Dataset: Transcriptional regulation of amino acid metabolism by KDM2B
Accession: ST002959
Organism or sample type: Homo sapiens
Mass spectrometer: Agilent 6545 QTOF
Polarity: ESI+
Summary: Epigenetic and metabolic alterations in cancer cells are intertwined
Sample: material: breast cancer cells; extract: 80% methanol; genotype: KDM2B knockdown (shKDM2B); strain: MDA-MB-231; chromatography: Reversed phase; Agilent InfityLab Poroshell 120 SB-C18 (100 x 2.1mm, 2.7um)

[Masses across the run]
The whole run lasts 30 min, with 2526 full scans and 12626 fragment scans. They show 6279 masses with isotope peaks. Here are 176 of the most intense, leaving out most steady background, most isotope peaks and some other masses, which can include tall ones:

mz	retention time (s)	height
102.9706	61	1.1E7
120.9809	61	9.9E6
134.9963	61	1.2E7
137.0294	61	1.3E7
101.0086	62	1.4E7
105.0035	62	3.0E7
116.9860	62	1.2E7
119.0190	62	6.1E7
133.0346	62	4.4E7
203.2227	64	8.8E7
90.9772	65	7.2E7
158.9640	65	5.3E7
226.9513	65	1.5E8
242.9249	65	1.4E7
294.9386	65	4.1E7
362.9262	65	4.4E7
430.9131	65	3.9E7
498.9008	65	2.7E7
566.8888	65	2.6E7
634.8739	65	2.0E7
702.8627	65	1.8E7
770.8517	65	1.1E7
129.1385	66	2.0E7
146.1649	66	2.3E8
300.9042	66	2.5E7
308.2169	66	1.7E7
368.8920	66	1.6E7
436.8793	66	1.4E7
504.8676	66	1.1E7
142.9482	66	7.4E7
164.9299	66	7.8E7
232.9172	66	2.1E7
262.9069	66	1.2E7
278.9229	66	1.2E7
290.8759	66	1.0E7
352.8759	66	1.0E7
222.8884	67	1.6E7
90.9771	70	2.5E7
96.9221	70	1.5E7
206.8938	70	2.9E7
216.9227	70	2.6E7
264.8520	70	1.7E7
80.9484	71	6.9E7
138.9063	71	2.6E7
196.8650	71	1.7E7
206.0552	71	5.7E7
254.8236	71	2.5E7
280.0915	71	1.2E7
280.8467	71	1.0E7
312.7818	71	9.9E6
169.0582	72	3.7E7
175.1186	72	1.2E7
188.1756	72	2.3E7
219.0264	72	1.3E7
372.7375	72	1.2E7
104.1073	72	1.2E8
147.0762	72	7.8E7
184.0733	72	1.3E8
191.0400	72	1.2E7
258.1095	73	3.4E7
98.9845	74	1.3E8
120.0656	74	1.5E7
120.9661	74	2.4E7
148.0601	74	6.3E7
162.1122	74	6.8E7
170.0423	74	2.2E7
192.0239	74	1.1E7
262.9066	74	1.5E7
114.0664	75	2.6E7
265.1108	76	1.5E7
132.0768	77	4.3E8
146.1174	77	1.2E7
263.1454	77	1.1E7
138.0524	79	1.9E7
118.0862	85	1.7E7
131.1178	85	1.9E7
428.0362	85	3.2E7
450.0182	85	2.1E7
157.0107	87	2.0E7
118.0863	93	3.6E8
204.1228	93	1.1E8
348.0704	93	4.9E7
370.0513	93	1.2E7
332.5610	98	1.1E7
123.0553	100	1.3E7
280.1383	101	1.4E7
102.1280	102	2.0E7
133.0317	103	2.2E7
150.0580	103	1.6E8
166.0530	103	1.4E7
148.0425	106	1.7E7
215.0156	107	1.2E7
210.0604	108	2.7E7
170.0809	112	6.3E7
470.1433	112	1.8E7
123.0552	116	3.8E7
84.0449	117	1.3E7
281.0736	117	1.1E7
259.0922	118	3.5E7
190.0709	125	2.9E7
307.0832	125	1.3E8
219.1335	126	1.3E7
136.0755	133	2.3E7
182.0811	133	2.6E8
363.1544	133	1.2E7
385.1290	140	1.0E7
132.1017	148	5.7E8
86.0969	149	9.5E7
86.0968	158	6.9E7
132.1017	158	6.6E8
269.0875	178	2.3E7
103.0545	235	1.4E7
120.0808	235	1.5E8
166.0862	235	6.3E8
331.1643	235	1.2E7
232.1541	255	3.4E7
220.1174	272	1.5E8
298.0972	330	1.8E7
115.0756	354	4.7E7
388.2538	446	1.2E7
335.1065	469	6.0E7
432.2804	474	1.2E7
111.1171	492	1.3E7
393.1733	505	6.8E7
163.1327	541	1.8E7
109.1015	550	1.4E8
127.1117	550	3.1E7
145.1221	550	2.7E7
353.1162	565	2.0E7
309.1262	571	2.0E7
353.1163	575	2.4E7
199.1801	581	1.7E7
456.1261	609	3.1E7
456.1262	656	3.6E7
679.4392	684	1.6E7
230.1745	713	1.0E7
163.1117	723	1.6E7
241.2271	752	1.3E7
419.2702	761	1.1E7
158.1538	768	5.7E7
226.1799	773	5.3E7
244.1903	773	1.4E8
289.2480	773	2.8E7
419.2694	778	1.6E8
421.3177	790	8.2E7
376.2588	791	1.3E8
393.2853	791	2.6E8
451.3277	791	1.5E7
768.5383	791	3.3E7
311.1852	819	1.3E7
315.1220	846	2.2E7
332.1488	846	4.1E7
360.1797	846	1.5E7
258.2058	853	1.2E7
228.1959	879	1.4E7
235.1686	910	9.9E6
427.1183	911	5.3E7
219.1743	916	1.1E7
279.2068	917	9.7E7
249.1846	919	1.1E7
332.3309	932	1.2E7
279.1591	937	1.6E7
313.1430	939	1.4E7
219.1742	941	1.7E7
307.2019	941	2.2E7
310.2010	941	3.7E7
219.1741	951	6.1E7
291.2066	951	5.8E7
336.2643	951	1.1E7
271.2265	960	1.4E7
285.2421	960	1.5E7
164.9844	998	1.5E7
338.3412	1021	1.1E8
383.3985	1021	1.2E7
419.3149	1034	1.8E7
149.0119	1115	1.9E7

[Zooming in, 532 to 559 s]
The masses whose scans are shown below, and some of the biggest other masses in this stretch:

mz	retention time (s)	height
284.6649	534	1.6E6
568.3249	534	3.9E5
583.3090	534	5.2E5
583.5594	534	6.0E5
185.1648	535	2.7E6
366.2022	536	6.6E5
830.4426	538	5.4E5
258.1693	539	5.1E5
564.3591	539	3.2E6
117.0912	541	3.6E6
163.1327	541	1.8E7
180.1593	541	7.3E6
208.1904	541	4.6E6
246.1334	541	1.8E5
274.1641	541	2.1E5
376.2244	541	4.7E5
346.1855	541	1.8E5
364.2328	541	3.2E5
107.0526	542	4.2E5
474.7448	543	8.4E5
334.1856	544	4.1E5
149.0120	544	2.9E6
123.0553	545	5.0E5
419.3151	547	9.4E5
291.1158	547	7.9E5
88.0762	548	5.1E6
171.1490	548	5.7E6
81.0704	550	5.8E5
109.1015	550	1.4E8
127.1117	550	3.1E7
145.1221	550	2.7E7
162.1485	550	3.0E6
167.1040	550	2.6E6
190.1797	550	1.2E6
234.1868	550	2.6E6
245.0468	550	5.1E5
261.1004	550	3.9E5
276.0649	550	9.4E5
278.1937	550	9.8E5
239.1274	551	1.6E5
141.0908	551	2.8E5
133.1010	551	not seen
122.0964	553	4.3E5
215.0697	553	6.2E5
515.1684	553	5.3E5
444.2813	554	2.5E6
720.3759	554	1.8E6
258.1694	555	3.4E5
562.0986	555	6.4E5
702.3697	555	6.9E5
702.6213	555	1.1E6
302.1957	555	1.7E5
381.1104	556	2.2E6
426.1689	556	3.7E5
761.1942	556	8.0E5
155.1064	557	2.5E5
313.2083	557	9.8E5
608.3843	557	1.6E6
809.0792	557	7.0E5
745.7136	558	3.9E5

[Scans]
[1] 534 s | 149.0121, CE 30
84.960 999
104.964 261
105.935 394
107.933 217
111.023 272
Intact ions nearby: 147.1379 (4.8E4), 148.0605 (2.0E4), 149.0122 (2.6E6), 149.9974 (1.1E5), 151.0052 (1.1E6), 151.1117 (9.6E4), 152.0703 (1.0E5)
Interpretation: Reads as inorganic or metal-containing ion. Confidence 0.65.

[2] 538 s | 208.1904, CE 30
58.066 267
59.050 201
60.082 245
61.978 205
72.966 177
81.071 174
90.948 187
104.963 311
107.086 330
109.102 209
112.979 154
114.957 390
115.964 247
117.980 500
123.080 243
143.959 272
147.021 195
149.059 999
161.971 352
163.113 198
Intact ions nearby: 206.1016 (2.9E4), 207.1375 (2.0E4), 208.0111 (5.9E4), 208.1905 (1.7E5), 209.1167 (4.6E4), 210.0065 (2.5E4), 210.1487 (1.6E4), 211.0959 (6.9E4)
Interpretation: Ion formula probably C10H26NO3+. Another ion of the same compound would help confirm this. Some main peaks are unassigned, so the spectrum may be mixed.

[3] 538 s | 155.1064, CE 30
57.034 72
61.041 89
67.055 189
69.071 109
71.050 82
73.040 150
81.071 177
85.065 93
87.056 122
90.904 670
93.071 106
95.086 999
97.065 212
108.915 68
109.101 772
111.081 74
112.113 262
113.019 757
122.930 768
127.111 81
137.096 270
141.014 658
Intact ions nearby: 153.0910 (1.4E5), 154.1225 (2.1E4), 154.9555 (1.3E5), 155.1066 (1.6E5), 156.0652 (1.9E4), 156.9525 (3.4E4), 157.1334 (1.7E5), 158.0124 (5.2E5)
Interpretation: Likely formula C9H14O2 ([M+H]+, ion C9H15O2+).

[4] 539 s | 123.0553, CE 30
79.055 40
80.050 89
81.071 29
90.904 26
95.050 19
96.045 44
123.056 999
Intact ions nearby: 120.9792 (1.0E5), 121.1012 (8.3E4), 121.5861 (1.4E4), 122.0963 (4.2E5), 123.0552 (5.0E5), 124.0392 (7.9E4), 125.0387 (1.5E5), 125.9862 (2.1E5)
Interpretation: Likely Nicotinamide, NC(=O)c1cccnc1 or a close isomer (C6H6N2O, [M+H]+). Confidence 0.73. Class: Pyridines and derivatives.
Assigned peaks:
- m/z 80.050 C5H6N+
- m/z 96.045 C5H6NO+
- m/z 123.056 C6H7N2O+ (precursor)
Structure candidates for C6H6N2O [M+H]+, most likely first:
- 44% Nicotinamide, NC(=O)c1cccnc1
- 5% Isonicotinamide, NC(=O)c1ccncc1
- 51% not listed

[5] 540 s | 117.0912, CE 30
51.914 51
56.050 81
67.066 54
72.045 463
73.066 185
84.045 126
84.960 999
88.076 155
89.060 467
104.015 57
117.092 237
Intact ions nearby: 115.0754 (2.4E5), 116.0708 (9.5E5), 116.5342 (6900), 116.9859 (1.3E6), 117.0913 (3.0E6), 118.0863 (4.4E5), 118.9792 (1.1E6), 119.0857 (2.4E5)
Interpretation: Ion formula probably C6H13O2+. Possibly formed in the source. Some main peaks are unassigned, so the spectrum may be mixed.

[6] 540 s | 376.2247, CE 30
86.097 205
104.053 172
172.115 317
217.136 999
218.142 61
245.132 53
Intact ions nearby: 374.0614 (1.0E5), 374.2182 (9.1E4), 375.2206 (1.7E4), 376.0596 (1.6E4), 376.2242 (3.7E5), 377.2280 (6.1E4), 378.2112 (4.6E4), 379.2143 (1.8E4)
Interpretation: Likely formula C17H33N3O4S ([M+H]+, ion C17H34N3O4S+).

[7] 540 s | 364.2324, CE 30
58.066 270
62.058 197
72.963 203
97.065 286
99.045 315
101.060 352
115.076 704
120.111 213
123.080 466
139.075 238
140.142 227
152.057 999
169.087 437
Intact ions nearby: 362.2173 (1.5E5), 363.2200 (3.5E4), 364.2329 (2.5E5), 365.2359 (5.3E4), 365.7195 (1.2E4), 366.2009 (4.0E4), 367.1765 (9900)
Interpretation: Ion formula probably C17H34NO7+. Another ion of the same compound would help confirm this. Confidence 0.73.
Assigned peaks:
- m/z 58.066 C3H8N+
- m/z 97.065 C6H9O+
- m/z 99.045 C5H7O2+
- m/z 101.060 C5H9O2+
- m/z 115.076 C6H11O2+
- m/z 123.080 C8H11O+
- m/z 139.075 C8H11O2+
- m/z 152.057 C4H10NO5+
- m/z 169.087 C9H13O3+

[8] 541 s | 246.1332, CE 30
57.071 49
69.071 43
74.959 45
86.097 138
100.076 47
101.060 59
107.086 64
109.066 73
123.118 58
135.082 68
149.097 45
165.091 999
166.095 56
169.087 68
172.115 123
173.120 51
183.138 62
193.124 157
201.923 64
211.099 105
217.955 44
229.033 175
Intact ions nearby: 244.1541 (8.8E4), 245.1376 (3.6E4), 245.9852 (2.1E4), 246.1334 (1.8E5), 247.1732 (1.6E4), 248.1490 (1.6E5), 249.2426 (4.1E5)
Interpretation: Small ions: 169.087 C9H13O3+, 109.066 C7H9O+, 107.086 C8H11+, 101.060 C5H9O2+, 86.097 C5H12N+.

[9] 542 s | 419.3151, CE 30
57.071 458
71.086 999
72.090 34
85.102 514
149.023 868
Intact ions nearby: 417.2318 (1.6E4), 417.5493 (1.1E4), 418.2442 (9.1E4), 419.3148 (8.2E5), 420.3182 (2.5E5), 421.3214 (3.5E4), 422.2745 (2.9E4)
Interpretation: Small ions: 85.102 C6H13+, 71.086 C5H11+.

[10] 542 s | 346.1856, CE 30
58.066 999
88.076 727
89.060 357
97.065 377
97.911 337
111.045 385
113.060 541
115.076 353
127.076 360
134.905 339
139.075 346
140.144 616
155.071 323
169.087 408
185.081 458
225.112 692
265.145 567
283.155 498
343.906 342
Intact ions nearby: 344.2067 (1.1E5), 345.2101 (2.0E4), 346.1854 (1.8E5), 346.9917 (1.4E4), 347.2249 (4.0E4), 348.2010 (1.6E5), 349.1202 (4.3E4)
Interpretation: Ion formula probably C16H28NO7+. Confidence 0.81.
Assigned peaks:
- m/z 58.066 C3H8N+
- m/z 88.076 C4H10NO+
- m/z 89.060 C4H9O2+
- m/z 97.065 C6H9O+
- m/z 111.045 C6H7O2+
- m/z 113.060 C6H9O2+
- m/z 115.076 C6H11O2+
- m/z 127.076 C7H11O2+
- m/z 139.075 C8H11O2+
- m/z 140.144 C9H18N+
- m/z 155.071 C8H11O3+
- m/z 169.087 C9H13O3+
- m/z 185.081 C9H13O4+
- m/z 225.112 C12H17O4+
- m/z 265.145 C15H21O4+
- m/z 283.155 C15H23O5+

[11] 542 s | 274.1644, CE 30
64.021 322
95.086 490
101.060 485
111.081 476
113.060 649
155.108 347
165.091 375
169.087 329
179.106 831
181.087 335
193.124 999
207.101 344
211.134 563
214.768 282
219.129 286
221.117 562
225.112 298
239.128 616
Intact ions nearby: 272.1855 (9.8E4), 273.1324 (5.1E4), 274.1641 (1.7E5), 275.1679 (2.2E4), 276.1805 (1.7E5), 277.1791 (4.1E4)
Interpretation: Likely formula C13H20O5 ([M+NH4]+, ion C13H24NO5+). Confidence 0.87.
Assigned peaks:
- m/z 95.086 C7H11+
- m/z 101.060 C5H9O2+
- m/z 111.081 C7H11O+
- m/z 113.060 C6H9O2+
- m/z 155.108 C9H15O2+
- m/z 165.091 C10H13O2+
- m/z 169.087 C9H13O3+
- m/z 181.087 C10H13O3+
- m/z 193.124 C12H17O2+
- m/z 211.134 C12H19O3+
- m/z 221.117 C13H17O3+
- m/z 225.112 C12H17O4+
- m/z 239.128 C13H19O4+

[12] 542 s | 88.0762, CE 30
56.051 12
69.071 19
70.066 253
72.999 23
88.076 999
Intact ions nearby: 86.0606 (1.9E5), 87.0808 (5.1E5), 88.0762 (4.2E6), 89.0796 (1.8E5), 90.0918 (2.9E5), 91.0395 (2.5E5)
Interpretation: The ion is C4H10NO+. Confidence 0.92.
Assigned peaks:
- m/z 56.051 C3H6N+
- m/z 70.066 C4H8N+
- m/z 88.076 C4H10NO+ (precursor)
Structure candidates, most likely first:
- 28% Diethanolamine, OCCNCCO as [M+H-H2O]+
- 5% 1,2-dimethylaziridin-2-ol, CN1CC1(C)O as [M+H]+
- 4% 2-(1-Aziridinyl)ethanol, OCCN1CC1 as [M+H]+
- 63% not listed

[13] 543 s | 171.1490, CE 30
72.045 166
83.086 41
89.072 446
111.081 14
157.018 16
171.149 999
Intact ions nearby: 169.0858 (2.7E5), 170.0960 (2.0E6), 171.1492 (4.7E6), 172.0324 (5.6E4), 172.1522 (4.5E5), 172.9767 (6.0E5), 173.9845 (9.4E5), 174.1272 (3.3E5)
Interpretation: [M+H]+ of C9H18N2O; best candidate, uncertain: 3-Cyclohexyl-1,1-dimethylurea, CN(C)C(=O)NC1CCCCC1. Confidence 0.66.
Assigned peaks:
- m/z 72.045 C3H6NO+
- m/z 83.086 C6H11+
- m/z 89.072 C3H9N2O+
- m/z 171.149 C9H19N2O+ (precursor)
Structure candidates for C9H18N2O [M+H]+, most likely first:
- 66% 3-Cyclohexyl-1,1-dimethylurea, CN(C)C(=O)NC1CCCCC1
- 34% not listed

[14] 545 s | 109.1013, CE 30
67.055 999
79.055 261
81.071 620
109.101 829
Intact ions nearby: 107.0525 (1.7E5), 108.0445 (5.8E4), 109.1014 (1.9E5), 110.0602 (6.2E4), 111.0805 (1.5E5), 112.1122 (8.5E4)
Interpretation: The ion is C8H13+. Confidence 1.00.
Assigned peaks:
- m/z 67.055 C5H7+
- m/z 79.055 C6H7+
- m/z 81.071 C6H9+
- m/z 109.101 C8H13+ (precursor)

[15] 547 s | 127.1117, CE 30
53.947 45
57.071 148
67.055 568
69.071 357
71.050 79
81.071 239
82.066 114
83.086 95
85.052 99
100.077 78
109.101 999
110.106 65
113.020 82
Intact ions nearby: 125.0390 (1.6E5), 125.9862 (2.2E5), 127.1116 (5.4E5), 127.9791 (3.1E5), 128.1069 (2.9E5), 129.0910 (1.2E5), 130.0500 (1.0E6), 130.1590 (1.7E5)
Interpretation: Likely formula C8H14O ([M+H]+, ion C8H15O+). Confidence 0.96. Class: Organooxygen compounds.
Assigned peaks:
- m/z 57.071 C4H9+
- m/z 67.055 C5H7+
- m/z 69.071 C5H9+
- m/z 71.050 C4H7O+
- m/z 81.071 C6H9+
- m/z 83.086 C6H11+
- m/z 109.101 C8H13+
Structure candidates for C8H14O [M+H]+, most likely first:
- 26% sulcatone, CC(=O)CCC=C(C)C
- 5% 5-Octen-2-one, CCC=CCCC(C)=O
- 4% 3,5-dimethylcyclohexanone, CC1CC(=O)CC(C)C1
- 3% 5-Methyl-5-hepten-2-one, CC=C(C)CCC(C)=O
- 62% not listed

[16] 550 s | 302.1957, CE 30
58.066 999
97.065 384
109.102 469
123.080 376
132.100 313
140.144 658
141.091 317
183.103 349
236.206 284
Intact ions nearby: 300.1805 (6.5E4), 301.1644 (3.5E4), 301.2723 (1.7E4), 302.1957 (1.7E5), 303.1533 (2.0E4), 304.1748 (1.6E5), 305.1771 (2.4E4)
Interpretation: The ion is C15H28NO5+. Confidence 0.95.
Assigned peaks:
- m/z 58.066 C3H8N+
- m/z 97.065 C6H9O+
- m/z 109.102 C8H13+
- m/z 123.080 C8H11O+
- m/z 140.144 C9H18N+
- m/z 141.091 C8H13O2+
- m/z 183.103 C10H15O3+
Structure candidates for C15H27NO5 [M+H]+, most likely first:
- 6% C[N+](C)(C)CC(O)(CC(=O)[O-])C(=O)CCCCCCC=O
- 4% 2-(2,2,6,6-tetramethylpiperidin-4-yl)oxyhexanedioic acid, CC1(C)CC(OC(CCCC(=O)O)C(=O)O)CC(C)(C)N1
- 90% not listed

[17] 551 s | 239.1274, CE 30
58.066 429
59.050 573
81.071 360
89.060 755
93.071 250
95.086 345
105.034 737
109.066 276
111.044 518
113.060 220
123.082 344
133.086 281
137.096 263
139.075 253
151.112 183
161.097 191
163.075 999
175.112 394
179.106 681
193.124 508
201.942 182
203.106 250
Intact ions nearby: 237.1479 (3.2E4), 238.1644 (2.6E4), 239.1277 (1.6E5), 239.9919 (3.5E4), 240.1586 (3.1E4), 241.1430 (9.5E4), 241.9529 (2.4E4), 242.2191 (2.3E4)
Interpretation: Likely formula C13H18O4 ([M+H]+, ion C13H19O4+). Confidence 0.99.
Assigned peaks:
- m/z 59.050 C3H7O+
- m/z 81.071 C6H9+
- m/z 89.060 C4H9O2+
- m/z 93.071 C7H9+
- m/z 95.086 C7H11+
- m/z 105.034 C7H5O+
- m/z 109.066 C7H9O+
- m/z 111.044 C6H7O2+
- m/z 113.060 C6H9O2+
- m/z 123.082 C8H11O+
- m/z 133.086 C6H13O3+
- m/z 137.096 C9H13O+
- m/z 139.075 C8H11O2+
- m/z 151.112 C10H15O+
- m/z 161.097 C11H13O+
- m/z 175.112 C12H15O+
- m/z 193.124 C12H17O2+

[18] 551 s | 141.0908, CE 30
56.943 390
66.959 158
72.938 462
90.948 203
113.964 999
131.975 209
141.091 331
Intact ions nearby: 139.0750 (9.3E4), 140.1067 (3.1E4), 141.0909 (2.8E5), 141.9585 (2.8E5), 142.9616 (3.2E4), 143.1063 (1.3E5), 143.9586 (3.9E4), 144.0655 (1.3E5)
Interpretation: Likely formula C8H12O2 ([M+H]+, ion C8H13O2+). Some main peaks are unassigned, so the spectrum may be mixed.

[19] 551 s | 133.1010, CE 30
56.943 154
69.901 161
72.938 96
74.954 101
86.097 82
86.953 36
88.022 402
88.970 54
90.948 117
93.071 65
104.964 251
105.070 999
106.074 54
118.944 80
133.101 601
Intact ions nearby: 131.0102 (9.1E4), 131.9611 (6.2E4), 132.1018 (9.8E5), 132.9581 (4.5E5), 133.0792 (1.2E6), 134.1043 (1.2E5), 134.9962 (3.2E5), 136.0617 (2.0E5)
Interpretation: The ion is C10H13+.

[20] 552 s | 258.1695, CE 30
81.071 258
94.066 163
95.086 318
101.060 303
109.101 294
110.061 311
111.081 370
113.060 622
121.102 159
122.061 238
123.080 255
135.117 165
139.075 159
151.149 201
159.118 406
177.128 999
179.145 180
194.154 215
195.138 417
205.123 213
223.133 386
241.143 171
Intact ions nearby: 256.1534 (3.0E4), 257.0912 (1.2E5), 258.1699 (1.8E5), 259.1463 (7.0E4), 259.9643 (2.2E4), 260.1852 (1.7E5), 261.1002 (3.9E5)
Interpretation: The ion is C13H24NO4+. Confidence 0.93.
Assigned peaks:
- m/z 81.071 C6H9+
- m/z 95.086 C7H11+
- m/z 101.060 C5H9O2+
- m/z 109.101 C8H13+
- m/z 111.081 C7H11O+
- m/z 113.060 C6H9O2+
- m/z 121.102 C9H13+
- m/z 123.080 C8H11O+
- m/z 135.117 C10H15+
- m/z 139.075 C8H11O2+
- m/z 151.149 C11H19+
- m/z 159.118 C12H15+
- m/z 177.128 C12H17O+
- m/z 179.145 C12H19O+
- m/z 205.123 C13H17O2+
- m/z 223.133 C13H19O3+

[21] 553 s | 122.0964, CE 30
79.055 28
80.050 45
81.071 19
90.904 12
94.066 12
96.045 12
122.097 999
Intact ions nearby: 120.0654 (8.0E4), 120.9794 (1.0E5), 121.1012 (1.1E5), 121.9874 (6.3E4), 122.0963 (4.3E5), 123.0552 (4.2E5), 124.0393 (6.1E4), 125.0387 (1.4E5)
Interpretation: The ion is C8H12N+. Confidence 0.95.
Assigned peaks:
- m/z 79.055 C6H7+
- m/z 80.050 C5H6N+
- m/z 81.071 C6H9+
- m/z 94.066 C6H8N+
- m/z 122.097 C8H12N+ (precursor)

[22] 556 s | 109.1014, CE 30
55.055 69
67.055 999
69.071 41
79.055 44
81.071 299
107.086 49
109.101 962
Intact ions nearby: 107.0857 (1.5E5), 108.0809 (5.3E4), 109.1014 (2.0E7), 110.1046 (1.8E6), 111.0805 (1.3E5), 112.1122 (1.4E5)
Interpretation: Appears at about the same time as scan 15, and the two masses fit one molecule, C8H14O, as [M+H]+ there and [M+H-H2O]+ here. So this ion is probably C8H13+.
Assigned peaks:
- m/z 55.055 C4H7+
- m/z 67.055 C5H7+
- m/z 69.071 C5H9+
- m/z 79.055 C6H7+
- m/z 81.071 C6H9+
- m/z 109.101 C8H13+ (precursor)

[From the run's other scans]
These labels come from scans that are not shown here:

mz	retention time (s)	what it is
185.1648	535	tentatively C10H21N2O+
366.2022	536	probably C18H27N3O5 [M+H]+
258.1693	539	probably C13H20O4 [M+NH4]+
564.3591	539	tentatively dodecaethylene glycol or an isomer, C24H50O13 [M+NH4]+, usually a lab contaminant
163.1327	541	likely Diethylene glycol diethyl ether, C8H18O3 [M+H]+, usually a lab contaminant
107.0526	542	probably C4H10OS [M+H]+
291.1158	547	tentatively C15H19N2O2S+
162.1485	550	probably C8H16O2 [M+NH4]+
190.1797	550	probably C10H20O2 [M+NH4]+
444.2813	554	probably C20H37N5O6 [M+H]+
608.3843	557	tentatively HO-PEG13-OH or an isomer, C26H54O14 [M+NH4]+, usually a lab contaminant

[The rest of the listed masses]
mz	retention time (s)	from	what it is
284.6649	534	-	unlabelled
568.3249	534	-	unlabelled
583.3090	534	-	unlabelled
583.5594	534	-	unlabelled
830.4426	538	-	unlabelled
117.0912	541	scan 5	tentatively C6H13O2+ (the spectrum may be mixed)
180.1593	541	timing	probably [M+NH4]+ of the molecule that gives 163.1327 (likely Diethylene glycol diethyl ether), usually a lab contaminant
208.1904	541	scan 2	tentatively C10H26NO3+ (the spectrum may be mixed)
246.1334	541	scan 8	unlabelled
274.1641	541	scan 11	probably C13H20O5 [M+NH4]+
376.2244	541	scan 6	probably C17H33N3O4S [M+H]+
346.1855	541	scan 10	tentatively C16H28NO7+
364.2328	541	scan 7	tentatively C17H34NO7+
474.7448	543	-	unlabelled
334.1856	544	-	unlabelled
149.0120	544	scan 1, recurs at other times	probably an inorganic or metal-containing ion (perhaps background, or a peak's tail)
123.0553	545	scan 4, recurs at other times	likely Nicotinamide or an isomer, C6H6N2O [M+H]+ (perhaps background, or a peak's tail)
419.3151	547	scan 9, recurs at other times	unlabelled (perhaps background, or a peak's tail)
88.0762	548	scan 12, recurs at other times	C4H10NO+ (perhaps background, or a peak's tail)
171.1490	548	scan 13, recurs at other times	tentatively 3-Cyclohexyl-1,1-dimethylurea, C9H18N2O [M+H]+ (perhaps background, or a peak's tail)
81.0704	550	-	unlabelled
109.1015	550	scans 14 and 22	C8H13+
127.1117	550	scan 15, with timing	probably [M+H-H2O]+ of the molecule that gives 162.1485 (C8H16O2)
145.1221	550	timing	probably [M+H]+ of the molecule that gives 162.1485 (C8H16O2)
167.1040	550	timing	probably [M+Na]+ of the molecule that gives 162.1485 (C8H16O2)
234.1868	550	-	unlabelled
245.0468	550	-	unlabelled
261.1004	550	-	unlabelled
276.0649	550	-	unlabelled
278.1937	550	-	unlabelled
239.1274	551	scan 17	probably C13H18O4 [M+H]+
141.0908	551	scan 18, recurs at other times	probably C8H12O2 [M+H]+ (the spectrum may be mixed) (perhaps background, or a peak's tail)
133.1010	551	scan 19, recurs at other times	probably C10H13+ (not in the survey scan, so doubtful) (perhaps background, or a peak's tail)
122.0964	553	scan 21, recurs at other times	C8H12N+ (perhaps background, or a peak's tail)
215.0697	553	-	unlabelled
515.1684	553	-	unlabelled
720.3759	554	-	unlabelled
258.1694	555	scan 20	C13H24NO4+
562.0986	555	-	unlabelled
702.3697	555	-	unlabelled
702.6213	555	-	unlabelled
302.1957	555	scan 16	C15H28NO5+
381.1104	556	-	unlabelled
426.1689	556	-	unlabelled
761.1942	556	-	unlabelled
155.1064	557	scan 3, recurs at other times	probably C9H14O2 [M+H]+ (perhaps background, or a peak's tail)
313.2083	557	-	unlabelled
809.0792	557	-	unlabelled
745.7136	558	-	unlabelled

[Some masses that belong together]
- At 541 s, 2 masses probably come from one molecule, likely Diethylene glycol diethyl ether (C8H18O3), usually a lab contaminant: 163.1327 [M+H]+ and 180.1593 [M+NH4]+.
- At 550 s, 4 masses probably come from one molecule, C8H16O2: 162.1485 [M+NH4]+, 145.1221 [M+H]+, 167.1040 [M+Na]+ and 127.1117 [M+H-H2O]+.